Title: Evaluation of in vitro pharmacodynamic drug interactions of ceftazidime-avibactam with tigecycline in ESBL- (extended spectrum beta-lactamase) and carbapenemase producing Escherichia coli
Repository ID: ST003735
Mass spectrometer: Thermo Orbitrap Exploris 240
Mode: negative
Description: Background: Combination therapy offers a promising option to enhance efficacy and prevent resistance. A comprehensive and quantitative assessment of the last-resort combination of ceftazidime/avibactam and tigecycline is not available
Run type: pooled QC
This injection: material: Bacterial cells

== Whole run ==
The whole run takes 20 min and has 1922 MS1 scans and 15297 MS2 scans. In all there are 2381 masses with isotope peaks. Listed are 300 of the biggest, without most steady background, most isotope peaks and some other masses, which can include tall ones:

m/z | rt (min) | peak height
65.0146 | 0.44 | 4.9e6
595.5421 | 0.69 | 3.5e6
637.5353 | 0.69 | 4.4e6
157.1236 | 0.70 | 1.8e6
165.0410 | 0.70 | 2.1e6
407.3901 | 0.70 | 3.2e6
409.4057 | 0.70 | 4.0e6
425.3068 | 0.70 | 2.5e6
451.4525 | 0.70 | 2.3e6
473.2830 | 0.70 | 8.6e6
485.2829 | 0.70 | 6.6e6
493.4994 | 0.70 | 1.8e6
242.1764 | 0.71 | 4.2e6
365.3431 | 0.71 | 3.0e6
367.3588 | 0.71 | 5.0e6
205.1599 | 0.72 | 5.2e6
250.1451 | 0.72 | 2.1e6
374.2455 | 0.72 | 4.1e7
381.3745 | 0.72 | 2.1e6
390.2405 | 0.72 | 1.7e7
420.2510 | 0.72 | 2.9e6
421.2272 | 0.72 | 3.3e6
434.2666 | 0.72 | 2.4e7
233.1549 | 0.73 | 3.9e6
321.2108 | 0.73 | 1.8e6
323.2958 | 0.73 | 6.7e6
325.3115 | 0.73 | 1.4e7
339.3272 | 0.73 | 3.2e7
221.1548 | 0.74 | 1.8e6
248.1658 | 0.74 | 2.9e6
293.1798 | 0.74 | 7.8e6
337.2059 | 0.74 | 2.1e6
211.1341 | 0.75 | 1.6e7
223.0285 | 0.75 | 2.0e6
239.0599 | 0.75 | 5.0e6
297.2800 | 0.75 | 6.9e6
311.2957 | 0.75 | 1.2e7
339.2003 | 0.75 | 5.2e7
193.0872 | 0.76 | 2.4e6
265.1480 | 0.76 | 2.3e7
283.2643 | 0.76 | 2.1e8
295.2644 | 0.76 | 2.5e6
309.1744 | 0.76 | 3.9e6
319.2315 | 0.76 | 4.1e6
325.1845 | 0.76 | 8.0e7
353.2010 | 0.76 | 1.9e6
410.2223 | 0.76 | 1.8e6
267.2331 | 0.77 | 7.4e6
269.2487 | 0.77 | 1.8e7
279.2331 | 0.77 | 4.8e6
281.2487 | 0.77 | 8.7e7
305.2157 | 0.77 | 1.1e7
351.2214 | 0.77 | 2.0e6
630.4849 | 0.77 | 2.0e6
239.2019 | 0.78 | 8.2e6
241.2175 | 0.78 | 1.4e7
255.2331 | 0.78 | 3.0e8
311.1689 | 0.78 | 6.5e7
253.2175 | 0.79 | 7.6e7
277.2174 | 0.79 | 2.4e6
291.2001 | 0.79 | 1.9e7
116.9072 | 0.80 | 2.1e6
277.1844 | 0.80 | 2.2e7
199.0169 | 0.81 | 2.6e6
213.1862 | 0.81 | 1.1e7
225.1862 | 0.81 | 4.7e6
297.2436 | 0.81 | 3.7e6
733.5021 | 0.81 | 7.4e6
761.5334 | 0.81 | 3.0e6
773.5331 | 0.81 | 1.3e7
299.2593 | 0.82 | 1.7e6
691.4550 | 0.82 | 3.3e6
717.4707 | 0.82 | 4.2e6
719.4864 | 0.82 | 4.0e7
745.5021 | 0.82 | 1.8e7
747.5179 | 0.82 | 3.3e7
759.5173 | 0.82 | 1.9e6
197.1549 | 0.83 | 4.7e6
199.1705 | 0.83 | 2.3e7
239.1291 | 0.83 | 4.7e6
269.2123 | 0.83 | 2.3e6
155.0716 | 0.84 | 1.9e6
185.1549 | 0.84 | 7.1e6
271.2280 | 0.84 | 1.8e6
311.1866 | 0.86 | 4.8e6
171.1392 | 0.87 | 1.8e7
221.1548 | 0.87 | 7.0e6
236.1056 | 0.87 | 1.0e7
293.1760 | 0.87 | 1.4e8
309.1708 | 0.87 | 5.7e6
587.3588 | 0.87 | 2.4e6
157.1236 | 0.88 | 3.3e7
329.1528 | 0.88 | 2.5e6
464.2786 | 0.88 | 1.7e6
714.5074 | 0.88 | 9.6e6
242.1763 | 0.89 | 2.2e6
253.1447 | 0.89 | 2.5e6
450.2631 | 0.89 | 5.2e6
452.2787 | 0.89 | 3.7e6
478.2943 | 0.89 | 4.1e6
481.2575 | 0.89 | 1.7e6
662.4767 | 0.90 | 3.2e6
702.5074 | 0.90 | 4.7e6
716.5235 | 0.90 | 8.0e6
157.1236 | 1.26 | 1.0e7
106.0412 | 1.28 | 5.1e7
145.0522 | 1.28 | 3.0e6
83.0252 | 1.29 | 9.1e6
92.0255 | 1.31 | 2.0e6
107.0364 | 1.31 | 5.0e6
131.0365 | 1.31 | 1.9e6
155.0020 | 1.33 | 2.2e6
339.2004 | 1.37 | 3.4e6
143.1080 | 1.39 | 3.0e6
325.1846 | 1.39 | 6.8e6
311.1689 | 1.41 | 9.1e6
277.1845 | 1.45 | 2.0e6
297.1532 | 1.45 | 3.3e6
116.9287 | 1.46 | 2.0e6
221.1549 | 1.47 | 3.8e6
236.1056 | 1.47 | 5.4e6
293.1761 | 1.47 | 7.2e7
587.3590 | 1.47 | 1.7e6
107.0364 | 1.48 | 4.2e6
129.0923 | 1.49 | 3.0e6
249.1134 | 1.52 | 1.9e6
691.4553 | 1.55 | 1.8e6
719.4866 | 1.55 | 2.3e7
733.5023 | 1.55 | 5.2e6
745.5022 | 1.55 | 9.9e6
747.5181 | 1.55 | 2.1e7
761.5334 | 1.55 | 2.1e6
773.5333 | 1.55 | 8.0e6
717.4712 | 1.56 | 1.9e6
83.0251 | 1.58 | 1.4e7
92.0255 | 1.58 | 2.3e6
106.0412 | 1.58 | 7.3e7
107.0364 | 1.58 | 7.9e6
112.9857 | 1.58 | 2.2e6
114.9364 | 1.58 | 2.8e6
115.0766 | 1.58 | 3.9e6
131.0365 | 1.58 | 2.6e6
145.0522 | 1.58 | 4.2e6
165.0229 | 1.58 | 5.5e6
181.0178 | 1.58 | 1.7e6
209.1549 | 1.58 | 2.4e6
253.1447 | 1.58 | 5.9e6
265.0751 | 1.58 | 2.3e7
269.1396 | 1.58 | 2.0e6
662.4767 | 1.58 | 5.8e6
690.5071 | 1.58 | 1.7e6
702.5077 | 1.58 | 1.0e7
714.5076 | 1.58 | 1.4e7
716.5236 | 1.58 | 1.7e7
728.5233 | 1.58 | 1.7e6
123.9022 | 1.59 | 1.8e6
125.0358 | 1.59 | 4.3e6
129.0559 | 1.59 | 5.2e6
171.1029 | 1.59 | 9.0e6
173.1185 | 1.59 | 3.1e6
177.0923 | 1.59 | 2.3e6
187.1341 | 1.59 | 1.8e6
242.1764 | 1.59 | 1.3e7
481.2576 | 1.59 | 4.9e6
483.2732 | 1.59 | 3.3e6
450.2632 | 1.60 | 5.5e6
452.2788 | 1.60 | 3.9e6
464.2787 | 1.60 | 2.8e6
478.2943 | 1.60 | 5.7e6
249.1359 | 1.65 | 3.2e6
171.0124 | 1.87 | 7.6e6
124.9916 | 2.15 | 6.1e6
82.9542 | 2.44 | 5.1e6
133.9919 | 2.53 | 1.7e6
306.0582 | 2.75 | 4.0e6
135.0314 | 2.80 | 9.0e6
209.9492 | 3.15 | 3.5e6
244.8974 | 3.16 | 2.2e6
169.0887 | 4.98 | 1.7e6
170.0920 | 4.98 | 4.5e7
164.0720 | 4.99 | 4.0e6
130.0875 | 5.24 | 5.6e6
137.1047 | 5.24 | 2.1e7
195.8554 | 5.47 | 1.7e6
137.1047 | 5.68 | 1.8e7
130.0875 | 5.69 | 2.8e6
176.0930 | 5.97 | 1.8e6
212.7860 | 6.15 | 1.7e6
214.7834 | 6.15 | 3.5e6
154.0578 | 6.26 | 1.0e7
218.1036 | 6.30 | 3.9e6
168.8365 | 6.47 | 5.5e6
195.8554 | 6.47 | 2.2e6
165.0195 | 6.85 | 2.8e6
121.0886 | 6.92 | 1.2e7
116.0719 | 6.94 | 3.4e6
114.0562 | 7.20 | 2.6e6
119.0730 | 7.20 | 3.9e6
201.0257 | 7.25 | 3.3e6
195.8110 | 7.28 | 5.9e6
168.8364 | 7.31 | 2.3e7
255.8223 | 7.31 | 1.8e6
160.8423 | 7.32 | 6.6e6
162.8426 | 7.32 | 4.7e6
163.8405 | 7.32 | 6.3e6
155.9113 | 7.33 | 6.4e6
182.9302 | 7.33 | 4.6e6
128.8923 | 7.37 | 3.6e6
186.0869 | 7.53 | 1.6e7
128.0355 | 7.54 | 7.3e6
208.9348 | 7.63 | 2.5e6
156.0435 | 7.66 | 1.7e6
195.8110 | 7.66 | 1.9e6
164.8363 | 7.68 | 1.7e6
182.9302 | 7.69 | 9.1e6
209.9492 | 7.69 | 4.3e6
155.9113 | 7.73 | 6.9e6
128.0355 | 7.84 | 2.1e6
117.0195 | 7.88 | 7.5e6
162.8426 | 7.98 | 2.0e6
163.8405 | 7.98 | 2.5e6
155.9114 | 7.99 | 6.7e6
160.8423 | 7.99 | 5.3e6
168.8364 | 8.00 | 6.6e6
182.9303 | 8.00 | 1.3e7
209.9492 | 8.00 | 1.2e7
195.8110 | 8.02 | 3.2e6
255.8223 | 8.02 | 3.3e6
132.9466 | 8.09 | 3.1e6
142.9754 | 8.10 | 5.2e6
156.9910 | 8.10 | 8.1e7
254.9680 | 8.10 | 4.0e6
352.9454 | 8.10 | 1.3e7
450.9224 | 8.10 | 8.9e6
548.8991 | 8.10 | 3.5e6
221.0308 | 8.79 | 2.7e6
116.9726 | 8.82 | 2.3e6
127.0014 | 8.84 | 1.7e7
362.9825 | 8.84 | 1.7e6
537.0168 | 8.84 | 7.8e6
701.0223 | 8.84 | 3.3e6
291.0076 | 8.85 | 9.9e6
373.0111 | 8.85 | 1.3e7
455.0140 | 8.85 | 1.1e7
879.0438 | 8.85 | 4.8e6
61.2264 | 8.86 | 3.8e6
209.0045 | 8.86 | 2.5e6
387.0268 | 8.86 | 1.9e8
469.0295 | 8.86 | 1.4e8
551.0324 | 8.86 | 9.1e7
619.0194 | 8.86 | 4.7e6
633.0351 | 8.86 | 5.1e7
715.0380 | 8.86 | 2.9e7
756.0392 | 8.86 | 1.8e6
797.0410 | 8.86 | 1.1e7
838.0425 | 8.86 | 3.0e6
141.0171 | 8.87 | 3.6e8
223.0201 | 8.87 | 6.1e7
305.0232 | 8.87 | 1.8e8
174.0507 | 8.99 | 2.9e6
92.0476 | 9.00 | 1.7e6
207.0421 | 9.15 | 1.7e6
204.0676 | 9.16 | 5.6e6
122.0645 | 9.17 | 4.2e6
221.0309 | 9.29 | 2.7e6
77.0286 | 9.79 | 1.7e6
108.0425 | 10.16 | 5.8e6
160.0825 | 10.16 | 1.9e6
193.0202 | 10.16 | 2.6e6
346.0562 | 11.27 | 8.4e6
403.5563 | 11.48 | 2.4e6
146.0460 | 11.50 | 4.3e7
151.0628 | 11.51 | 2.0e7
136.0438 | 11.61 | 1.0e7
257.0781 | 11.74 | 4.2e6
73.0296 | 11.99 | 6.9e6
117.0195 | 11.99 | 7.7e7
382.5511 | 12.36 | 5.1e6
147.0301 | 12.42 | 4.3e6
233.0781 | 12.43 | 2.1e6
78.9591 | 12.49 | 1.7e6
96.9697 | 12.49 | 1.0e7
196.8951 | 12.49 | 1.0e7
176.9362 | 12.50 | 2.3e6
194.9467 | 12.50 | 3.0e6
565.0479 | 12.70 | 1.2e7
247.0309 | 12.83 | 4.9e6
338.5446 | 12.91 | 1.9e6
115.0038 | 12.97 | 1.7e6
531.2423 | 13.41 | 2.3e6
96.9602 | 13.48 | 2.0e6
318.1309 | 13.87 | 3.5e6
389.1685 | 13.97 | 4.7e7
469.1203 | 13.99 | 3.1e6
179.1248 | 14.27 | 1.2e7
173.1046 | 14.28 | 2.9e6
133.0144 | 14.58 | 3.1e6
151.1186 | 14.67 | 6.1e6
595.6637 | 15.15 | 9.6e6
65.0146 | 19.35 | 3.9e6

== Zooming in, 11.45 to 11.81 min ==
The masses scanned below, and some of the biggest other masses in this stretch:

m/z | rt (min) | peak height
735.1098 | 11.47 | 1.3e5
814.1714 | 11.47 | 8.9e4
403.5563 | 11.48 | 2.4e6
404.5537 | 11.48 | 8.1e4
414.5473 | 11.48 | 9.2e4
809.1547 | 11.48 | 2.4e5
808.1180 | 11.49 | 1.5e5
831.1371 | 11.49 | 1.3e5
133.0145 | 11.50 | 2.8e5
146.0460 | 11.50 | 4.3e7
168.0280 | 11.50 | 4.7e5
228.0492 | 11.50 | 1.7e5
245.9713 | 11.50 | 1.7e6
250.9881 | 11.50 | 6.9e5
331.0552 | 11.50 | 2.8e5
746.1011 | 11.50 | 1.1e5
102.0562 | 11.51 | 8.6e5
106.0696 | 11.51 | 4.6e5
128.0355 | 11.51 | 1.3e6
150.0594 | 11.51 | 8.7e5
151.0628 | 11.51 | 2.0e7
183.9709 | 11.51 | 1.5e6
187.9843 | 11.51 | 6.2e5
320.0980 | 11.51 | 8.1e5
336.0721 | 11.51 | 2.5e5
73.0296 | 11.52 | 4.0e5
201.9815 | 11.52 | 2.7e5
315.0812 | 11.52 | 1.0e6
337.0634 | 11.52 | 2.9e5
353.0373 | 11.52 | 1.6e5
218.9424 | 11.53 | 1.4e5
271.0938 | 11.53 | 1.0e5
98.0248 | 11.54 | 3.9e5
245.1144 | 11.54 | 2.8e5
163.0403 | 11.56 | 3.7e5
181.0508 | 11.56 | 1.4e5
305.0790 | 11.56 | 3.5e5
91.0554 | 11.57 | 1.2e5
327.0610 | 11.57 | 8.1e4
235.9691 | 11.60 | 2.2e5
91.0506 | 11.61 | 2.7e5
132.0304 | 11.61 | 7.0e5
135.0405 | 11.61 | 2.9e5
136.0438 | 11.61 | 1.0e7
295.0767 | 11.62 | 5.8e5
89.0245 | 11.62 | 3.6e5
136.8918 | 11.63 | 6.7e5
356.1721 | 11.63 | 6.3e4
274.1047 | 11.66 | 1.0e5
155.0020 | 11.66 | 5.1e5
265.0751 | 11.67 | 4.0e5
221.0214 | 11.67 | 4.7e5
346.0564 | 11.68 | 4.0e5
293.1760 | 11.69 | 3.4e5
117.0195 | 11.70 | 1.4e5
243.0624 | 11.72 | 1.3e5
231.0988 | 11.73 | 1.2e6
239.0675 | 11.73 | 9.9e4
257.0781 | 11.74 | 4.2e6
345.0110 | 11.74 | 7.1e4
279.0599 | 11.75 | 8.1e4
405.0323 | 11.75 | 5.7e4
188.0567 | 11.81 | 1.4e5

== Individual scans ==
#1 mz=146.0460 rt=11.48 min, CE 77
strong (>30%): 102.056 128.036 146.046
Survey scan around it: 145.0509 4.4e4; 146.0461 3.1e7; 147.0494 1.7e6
The ion is C5H8NO4-. Estimated probability 1.00. Class: Carboxylic acids and derivatives. Possibly formed in the source.
Peak formulas, by exact mass:
  102.056: C4H8NO2- (CO2 lost)
  128.036: C5H6NO3- (H2O lost)
  146.046: C5H8NO4- precursor

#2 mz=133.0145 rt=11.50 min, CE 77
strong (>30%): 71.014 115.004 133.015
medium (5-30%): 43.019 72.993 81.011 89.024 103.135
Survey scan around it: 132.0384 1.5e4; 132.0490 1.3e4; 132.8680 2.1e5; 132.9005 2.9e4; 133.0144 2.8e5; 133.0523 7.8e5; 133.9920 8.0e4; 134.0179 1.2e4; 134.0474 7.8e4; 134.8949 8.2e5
Level 2: Malic acid | C4H6O5 | [M-H]- | O=C(O)CC(O)C(=O)O. (Hydroxy acids and derivatives).
Peak formulas, by exact mass:
  43.019: C2H3O- (C2H2O4 lost)
  71.014: C3H3O2- (CH2O3 lost)
  72.993: C2HO3- (C2H4O2 lost)
  89.024: C3H5O3- (CO2 lost)
  115.004: C4H3O4- (H2O lost)
  133.015: C4H5O5- precursor

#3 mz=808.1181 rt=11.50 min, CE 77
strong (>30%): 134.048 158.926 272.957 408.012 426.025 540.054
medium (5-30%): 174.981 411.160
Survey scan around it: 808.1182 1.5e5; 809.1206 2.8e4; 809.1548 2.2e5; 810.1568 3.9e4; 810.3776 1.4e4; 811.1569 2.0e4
The ion is C23H37N7O17P3S-. Estimated probability 0.98.
Peak formulas, by exact mass:
  134.048: C5H4N5-

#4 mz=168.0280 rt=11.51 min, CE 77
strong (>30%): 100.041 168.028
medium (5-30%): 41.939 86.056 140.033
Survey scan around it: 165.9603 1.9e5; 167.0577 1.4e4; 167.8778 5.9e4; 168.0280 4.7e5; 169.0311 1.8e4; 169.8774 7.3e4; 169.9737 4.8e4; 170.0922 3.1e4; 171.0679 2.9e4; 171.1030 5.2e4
Appears at about the same time as scan 1, and the two masses fit one molecule, C5H9NO4, as [M-H]- there and [M+Na-2H]- here. From this scan alone: Probably not a sample metabolite as such: salt cluster ion, C5H7NO4Na-. A better scan would help confirm this. Estimated probability 0.92.

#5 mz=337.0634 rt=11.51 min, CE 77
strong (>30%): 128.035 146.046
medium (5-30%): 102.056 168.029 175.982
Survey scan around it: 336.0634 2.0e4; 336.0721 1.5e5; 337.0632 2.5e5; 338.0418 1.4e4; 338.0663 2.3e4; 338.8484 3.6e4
Formula candidates: C9H13N4O10-, score 0.17. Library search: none.

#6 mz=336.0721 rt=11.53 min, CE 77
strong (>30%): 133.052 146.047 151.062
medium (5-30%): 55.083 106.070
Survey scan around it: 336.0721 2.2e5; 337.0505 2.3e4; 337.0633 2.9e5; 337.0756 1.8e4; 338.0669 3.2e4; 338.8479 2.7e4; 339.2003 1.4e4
No formula scored well. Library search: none.

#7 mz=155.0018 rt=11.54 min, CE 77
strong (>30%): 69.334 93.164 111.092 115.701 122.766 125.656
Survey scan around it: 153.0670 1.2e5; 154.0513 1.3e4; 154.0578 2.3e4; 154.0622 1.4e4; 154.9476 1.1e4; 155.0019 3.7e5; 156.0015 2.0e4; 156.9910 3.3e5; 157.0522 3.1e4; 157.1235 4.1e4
Ion formula probably C3H7O5S-. A better scan would help confirm this. Much of the strong signal is not assigned to this ion.

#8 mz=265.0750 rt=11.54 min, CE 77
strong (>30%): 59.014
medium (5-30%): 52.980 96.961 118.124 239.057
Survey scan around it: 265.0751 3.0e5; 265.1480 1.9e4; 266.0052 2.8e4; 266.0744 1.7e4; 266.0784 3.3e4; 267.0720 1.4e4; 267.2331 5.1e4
Ion formula probably C10H17O6S-. Estimated probability 0.52.
Peak formulas, by exact mass:
  59.014: C2H3O2-
  96.961: HO4S- (C10H16O2 lost)

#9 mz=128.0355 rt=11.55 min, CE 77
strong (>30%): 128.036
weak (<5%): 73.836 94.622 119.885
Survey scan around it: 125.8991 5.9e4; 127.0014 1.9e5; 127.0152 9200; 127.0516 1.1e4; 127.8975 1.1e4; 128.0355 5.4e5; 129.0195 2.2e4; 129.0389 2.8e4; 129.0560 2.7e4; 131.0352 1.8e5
Elutes with scan 1, which has this ion among its fragments, so it may be a piece formed before the scan. Going by this scan only: The ion is C5H6NO3-. A better scan would help confirm this.

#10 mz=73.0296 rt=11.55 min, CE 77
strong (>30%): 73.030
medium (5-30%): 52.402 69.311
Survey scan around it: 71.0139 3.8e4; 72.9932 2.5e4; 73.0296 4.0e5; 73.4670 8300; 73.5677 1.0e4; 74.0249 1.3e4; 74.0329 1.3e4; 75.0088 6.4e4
The ion is C3H5O2-. A better scan would help confirm this.

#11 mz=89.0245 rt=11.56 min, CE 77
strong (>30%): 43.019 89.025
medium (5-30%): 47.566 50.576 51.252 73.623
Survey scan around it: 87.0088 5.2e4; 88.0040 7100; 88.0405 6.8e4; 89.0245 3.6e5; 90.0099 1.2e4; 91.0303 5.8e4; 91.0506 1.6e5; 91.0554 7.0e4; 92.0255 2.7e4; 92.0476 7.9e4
The ion is C3H5O3-. A better scan would help confirm this. Estimated probability 0.98.
Peak formulas, by exact mass:
  43.019: C2H3O- (CH2O2 lost)
  89.025: C3H5O3- precursor

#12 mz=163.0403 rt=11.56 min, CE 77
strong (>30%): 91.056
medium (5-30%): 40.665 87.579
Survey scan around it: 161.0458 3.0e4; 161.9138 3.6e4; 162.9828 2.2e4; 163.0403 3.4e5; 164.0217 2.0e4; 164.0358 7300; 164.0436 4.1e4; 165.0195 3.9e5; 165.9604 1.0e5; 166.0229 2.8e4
C9H7O3-; most likely C9H8O3 as [M-H]-. No structure assigned. A better scan would help confirm this. Estimated probability 0.86.
Peak formulas, by exact mass:
  91.056: C7H7- (C2O3 lost)
Candidates for C9H8O3 [M-H]-, with the chance of each:
  Phenylpyruvic acid, O=C(O)C(=O)Cc1ccccc1, p=0.31
  4-oxatricyclo[5.2.1.02,6]dec-1-ene-3,5-dione, O=C1OC(=O)C2C1=C1CCC2C1, p=0.06
  not listed, p=0.63

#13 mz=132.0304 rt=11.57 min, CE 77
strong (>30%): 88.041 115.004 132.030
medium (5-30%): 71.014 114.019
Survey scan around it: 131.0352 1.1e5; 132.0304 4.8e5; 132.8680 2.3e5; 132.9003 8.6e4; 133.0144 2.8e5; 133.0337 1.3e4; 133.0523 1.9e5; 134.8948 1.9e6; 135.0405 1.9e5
Best structure, with high confidence: Aspartic acid, NC(CC(=O)O)C(=O)O (C4H7NO4, [M-H]-). Estimated probability 0.97. Class: Carboxylic acids and derivatives.
Peak formulas, by exact mass:
  71.014: C3H3O2- (CH3NO2 lost)
  88.041: C3H6NO2- (CO2 lost)
  114.019: C4H4NO3- (H2O lost)
  115.004: C4H3O4- (NH3 lost)
  132.030: C4H6NO4- precursor
Candidates for C4H7NO4 [M-H]-, with the chance of each:
  Aspartic acid, NC(CC(=O)O)C(=O)O, p=0.97
  not listed, p=0.03

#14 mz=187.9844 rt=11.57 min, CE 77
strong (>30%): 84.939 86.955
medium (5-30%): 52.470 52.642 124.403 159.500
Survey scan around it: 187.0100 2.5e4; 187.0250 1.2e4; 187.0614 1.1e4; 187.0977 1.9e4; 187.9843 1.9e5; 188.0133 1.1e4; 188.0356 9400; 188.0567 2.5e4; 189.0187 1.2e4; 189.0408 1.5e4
Likely inorganic or metal-containing ion. A better scan would help confirm this. Estimated probability 0.78.

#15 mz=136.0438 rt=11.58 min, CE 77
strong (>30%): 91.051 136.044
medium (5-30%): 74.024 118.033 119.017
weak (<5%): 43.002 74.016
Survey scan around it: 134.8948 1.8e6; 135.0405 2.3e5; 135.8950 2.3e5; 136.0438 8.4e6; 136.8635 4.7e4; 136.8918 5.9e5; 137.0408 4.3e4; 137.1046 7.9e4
Ion formula probably C4H10NO2S-. Much of the strong signal is not assigned to this ion.

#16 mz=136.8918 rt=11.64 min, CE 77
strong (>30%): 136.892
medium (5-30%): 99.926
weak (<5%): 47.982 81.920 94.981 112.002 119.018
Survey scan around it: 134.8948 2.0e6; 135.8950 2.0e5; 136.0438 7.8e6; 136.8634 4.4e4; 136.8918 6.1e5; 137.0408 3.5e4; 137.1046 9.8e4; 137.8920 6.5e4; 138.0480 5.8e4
Likely inorganic or metal-containing ion. Estimated probability 0.65.

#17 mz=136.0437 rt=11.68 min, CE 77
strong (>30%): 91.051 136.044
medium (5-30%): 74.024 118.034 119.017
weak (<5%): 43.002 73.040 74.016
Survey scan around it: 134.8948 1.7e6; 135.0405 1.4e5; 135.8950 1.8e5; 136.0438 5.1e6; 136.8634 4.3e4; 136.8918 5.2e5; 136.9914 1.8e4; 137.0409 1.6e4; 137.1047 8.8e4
Ion formula probably C4H10NO2S-.

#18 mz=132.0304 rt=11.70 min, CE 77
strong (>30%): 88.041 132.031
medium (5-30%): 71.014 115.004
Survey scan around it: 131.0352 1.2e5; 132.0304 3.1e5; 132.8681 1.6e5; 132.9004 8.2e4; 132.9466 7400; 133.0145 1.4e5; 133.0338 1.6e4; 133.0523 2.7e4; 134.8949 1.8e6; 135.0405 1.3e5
Best structure, with high confidence: Aspartic acid, NC(CC(=O)O)C(=O)O (C4H7NO4, [M-H]-). Estimated probability 0.97. Class: Carboxylic acids and derivatives.
Peak formulas, by exact mass:
  71.014: C3H3O2- (CH3NO2 lost)
  88.041: C3H6NO2- (CO2 lost)
  115.004: C4H3O4- (NH3 lost)
  132.031: C4H6NO4- precursor
Candidates for C4H7NO4 [M-H]-, with the chance of each:
  Aspartic acid, NC(CC(=O)O)C(=O)O, p=0.97
  not listed, p=0.03

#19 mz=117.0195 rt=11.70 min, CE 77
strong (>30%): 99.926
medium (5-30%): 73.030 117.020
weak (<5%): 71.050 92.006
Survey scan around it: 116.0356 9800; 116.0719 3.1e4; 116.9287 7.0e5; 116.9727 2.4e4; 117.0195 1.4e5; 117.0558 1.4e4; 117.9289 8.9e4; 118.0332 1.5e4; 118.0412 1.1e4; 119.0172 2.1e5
The ion is C4H5O4-. A better scan would help confirm this. The spectrum may be mixed.

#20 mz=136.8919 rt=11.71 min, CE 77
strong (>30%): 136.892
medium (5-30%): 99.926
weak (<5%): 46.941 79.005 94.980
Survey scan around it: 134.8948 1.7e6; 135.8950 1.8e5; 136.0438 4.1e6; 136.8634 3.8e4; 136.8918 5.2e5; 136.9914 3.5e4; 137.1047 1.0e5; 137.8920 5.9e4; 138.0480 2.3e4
Likely inorganic or metal-containing ion. Estimated probability 0.65.

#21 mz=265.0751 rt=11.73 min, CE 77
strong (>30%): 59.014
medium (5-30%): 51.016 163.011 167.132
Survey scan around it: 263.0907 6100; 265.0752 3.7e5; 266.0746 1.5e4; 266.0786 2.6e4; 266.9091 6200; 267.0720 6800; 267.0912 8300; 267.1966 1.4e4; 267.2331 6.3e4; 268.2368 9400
The ion is C10H17O6S-. A better scan would help confirm this. Estimated probability 0.92.
Peak formulas, by exact mass:
  59.014: C2H3O2-

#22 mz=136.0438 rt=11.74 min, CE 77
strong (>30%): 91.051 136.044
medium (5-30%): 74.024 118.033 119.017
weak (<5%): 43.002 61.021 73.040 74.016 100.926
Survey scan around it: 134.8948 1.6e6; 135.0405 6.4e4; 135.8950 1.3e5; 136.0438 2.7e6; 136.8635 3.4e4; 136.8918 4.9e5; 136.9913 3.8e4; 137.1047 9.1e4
Ion formula probably C4H10NO2S-.

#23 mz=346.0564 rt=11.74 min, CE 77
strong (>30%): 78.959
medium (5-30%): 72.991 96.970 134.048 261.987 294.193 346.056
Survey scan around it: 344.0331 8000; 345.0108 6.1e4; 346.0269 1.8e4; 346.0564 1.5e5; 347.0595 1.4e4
Likely adenosine 5'-monophosphate, Nc1ncnc2c1ncn2C1OC(COP(=O)(O)O)C(O)C1O (C10H14N5O7P, [M-H]-). Estimated probability 0.84. Class: Purine nucleotides.
Peak formulas, by exact mass:
  78.959: O3P- metaphosphate
  96.970: H2O4P- dihydrogen phosphate
  134.048: C5H4N5- deprotonated adenine
  261.987: C6H5N3O7P- (C4H8N2 lost)
  346.056: C10H13N5O7P- precursor
Candidates for C10H14N5O7P [M-H]-, with the chance of each:
  adenosine 5'-monophosphate, Nc1ncnc2c1ncn2C1OC(COP(=O)(O)O)C(O)C1O, p=0.84
  not listed, p=0.16

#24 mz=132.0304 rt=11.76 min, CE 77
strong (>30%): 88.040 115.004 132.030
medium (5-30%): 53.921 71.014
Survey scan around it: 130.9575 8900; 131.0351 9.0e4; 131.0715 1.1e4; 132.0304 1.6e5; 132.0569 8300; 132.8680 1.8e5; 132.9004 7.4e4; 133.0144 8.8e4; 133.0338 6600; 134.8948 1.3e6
Best structure, with high confidence: Aspartic acid, NC(CC(=O)O)C(=O)O (C4H7NO4, [M-H]-). Estimated probability 0.97. Class: Carboxylic acids and derivatives.
Peak formulas, by exact mass:
  71.014: C3H3O2- (CH3NO2 lost)
  88.040: C3H6NO2- (CO2 lost)
  115.004: C4H3O4- (NH3 lost)
  132.030: C4H6NO4- precursor
Candidates for C4H7NO4 [M-H]-, with the chance of each:
  Aspartic acid, NC(CC(=O)O)C(=O)O, p=0.97
  not listed, p=0.03

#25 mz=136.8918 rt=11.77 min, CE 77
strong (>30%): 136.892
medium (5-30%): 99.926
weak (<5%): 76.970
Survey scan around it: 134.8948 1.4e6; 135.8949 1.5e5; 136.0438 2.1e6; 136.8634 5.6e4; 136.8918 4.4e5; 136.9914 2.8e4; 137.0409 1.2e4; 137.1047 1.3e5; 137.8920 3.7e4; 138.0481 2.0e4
Likely inorganic or metal-containing ion. A better scan would help confirm this. Estimated probability 0.78.

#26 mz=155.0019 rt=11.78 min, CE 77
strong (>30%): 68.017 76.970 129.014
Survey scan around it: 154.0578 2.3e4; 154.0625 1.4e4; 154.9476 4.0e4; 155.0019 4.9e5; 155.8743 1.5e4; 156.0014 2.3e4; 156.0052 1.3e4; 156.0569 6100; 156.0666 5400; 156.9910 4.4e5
The ion is C3H7O5S-. A better scan would help confirm this.

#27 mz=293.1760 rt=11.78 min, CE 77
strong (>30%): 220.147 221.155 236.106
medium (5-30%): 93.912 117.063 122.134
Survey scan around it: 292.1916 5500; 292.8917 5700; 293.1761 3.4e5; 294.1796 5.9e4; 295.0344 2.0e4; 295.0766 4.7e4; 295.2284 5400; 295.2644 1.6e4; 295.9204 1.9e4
The ion is best explained as C17H25O4-.
Peak formulas, by exact mass:
  220.147: C14H20O2-•
  221.155: C14H21O2- (C3H4O2 lost)
  236.106: C13H16O4-•

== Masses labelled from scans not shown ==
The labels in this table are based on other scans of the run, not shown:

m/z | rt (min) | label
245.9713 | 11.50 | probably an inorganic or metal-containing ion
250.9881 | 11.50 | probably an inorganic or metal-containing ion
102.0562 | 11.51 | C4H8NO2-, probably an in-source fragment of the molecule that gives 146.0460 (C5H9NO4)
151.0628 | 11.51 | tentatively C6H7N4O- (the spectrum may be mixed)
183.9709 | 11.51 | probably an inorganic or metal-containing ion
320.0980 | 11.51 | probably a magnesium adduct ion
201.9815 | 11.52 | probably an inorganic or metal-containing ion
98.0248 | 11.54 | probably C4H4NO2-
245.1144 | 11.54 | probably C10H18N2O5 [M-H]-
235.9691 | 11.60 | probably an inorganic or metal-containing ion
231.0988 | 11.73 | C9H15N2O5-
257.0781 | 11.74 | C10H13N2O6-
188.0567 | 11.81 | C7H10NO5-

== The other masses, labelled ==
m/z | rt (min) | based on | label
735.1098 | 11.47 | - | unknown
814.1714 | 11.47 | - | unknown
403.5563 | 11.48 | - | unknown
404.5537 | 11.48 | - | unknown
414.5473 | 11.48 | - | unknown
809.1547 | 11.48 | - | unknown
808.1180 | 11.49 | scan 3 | C23H37N7O17P3S-
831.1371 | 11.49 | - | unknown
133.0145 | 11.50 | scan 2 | putatively Malic acid, C4H6O5 [M-H]-
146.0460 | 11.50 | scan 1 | C5H8NO4-, which with 168.0280, 228.0492, 315.0812, 102.0562 and 128.0355 fits [M-H]- of C5H9NO4
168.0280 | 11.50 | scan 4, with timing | probably [M+Na-2H]- of the molecule that gives 146.0460 (C5H9NO4)
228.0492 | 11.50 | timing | probably [M-H+CH3COONa]- of the molecule that gives 146.0460 (C5H9NO4)
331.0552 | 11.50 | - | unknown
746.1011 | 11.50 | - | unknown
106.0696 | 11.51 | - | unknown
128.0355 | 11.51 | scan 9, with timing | C5H6NO3-, probably an in-source fragment of the molecule that gives 146.0460 (C5H9NO4)
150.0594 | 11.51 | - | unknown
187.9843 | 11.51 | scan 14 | probably an inorganic or metal-containing ion
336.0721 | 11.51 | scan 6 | unknown
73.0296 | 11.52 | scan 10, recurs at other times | probably C3H5O2- (perhaps background, or a peak's tail)
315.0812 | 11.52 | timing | probably [2M+Na-2H]- of the molecule that gives 146.0460 (C5H9NO4)
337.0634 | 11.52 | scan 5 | unknown
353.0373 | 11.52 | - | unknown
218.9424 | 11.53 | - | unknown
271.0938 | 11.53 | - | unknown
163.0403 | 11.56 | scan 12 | probably C9H8O3 [M-H]-
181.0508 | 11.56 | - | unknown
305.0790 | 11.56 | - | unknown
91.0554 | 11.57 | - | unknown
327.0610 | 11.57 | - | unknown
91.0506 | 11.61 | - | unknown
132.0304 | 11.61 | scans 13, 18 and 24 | Aspartic acid, C4H7NO4 [M-H]-
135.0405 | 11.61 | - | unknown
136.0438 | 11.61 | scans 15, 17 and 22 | tentatively C4H10NO2S- (the spectrum may be mixed)
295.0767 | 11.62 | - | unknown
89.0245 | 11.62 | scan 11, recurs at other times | probably C3H5O3- (perhaps background, or a peak's tail)
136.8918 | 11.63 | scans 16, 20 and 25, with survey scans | probably an isotope peak of 134.8948
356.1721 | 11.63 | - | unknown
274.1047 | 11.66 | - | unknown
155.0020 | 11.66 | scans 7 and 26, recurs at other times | tentatively C3H7O5S- (the spectrum may be mixed) (perhaps background, or a peak's tail)
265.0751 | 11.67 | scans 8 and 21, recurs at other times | tentatively C10H17O6S- (perhaps background, or a peak's tail)
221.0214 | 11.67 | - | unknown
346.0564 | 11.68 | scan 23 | likely adenosine 5'-monophosphate, C10H14N5O7P [M-H]-
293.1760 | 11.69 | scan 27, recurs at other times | C17H25O4- (perhaps background, or a peak's tail)
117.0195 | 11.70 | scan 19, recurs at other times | probably C4H5O4- (the spectrum may be mixed) (perhaps background, or a peak's tail)
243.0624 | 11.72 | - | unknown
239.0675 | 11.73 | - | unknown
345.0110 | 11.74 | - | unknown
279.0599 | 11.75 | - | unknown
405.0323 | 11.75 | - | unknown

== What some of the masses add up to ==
- At 11.50 min, 6 masses probably come from one molecule, C5H9NO4: 146.0460 [M-H]-, 168.0280 [M+Na-2H]-, 228.0492 [M-H+CH3COONa]-, 315.0812 [2M+Na-2H]-, 102.0562 fragment and 128.0355 fragment.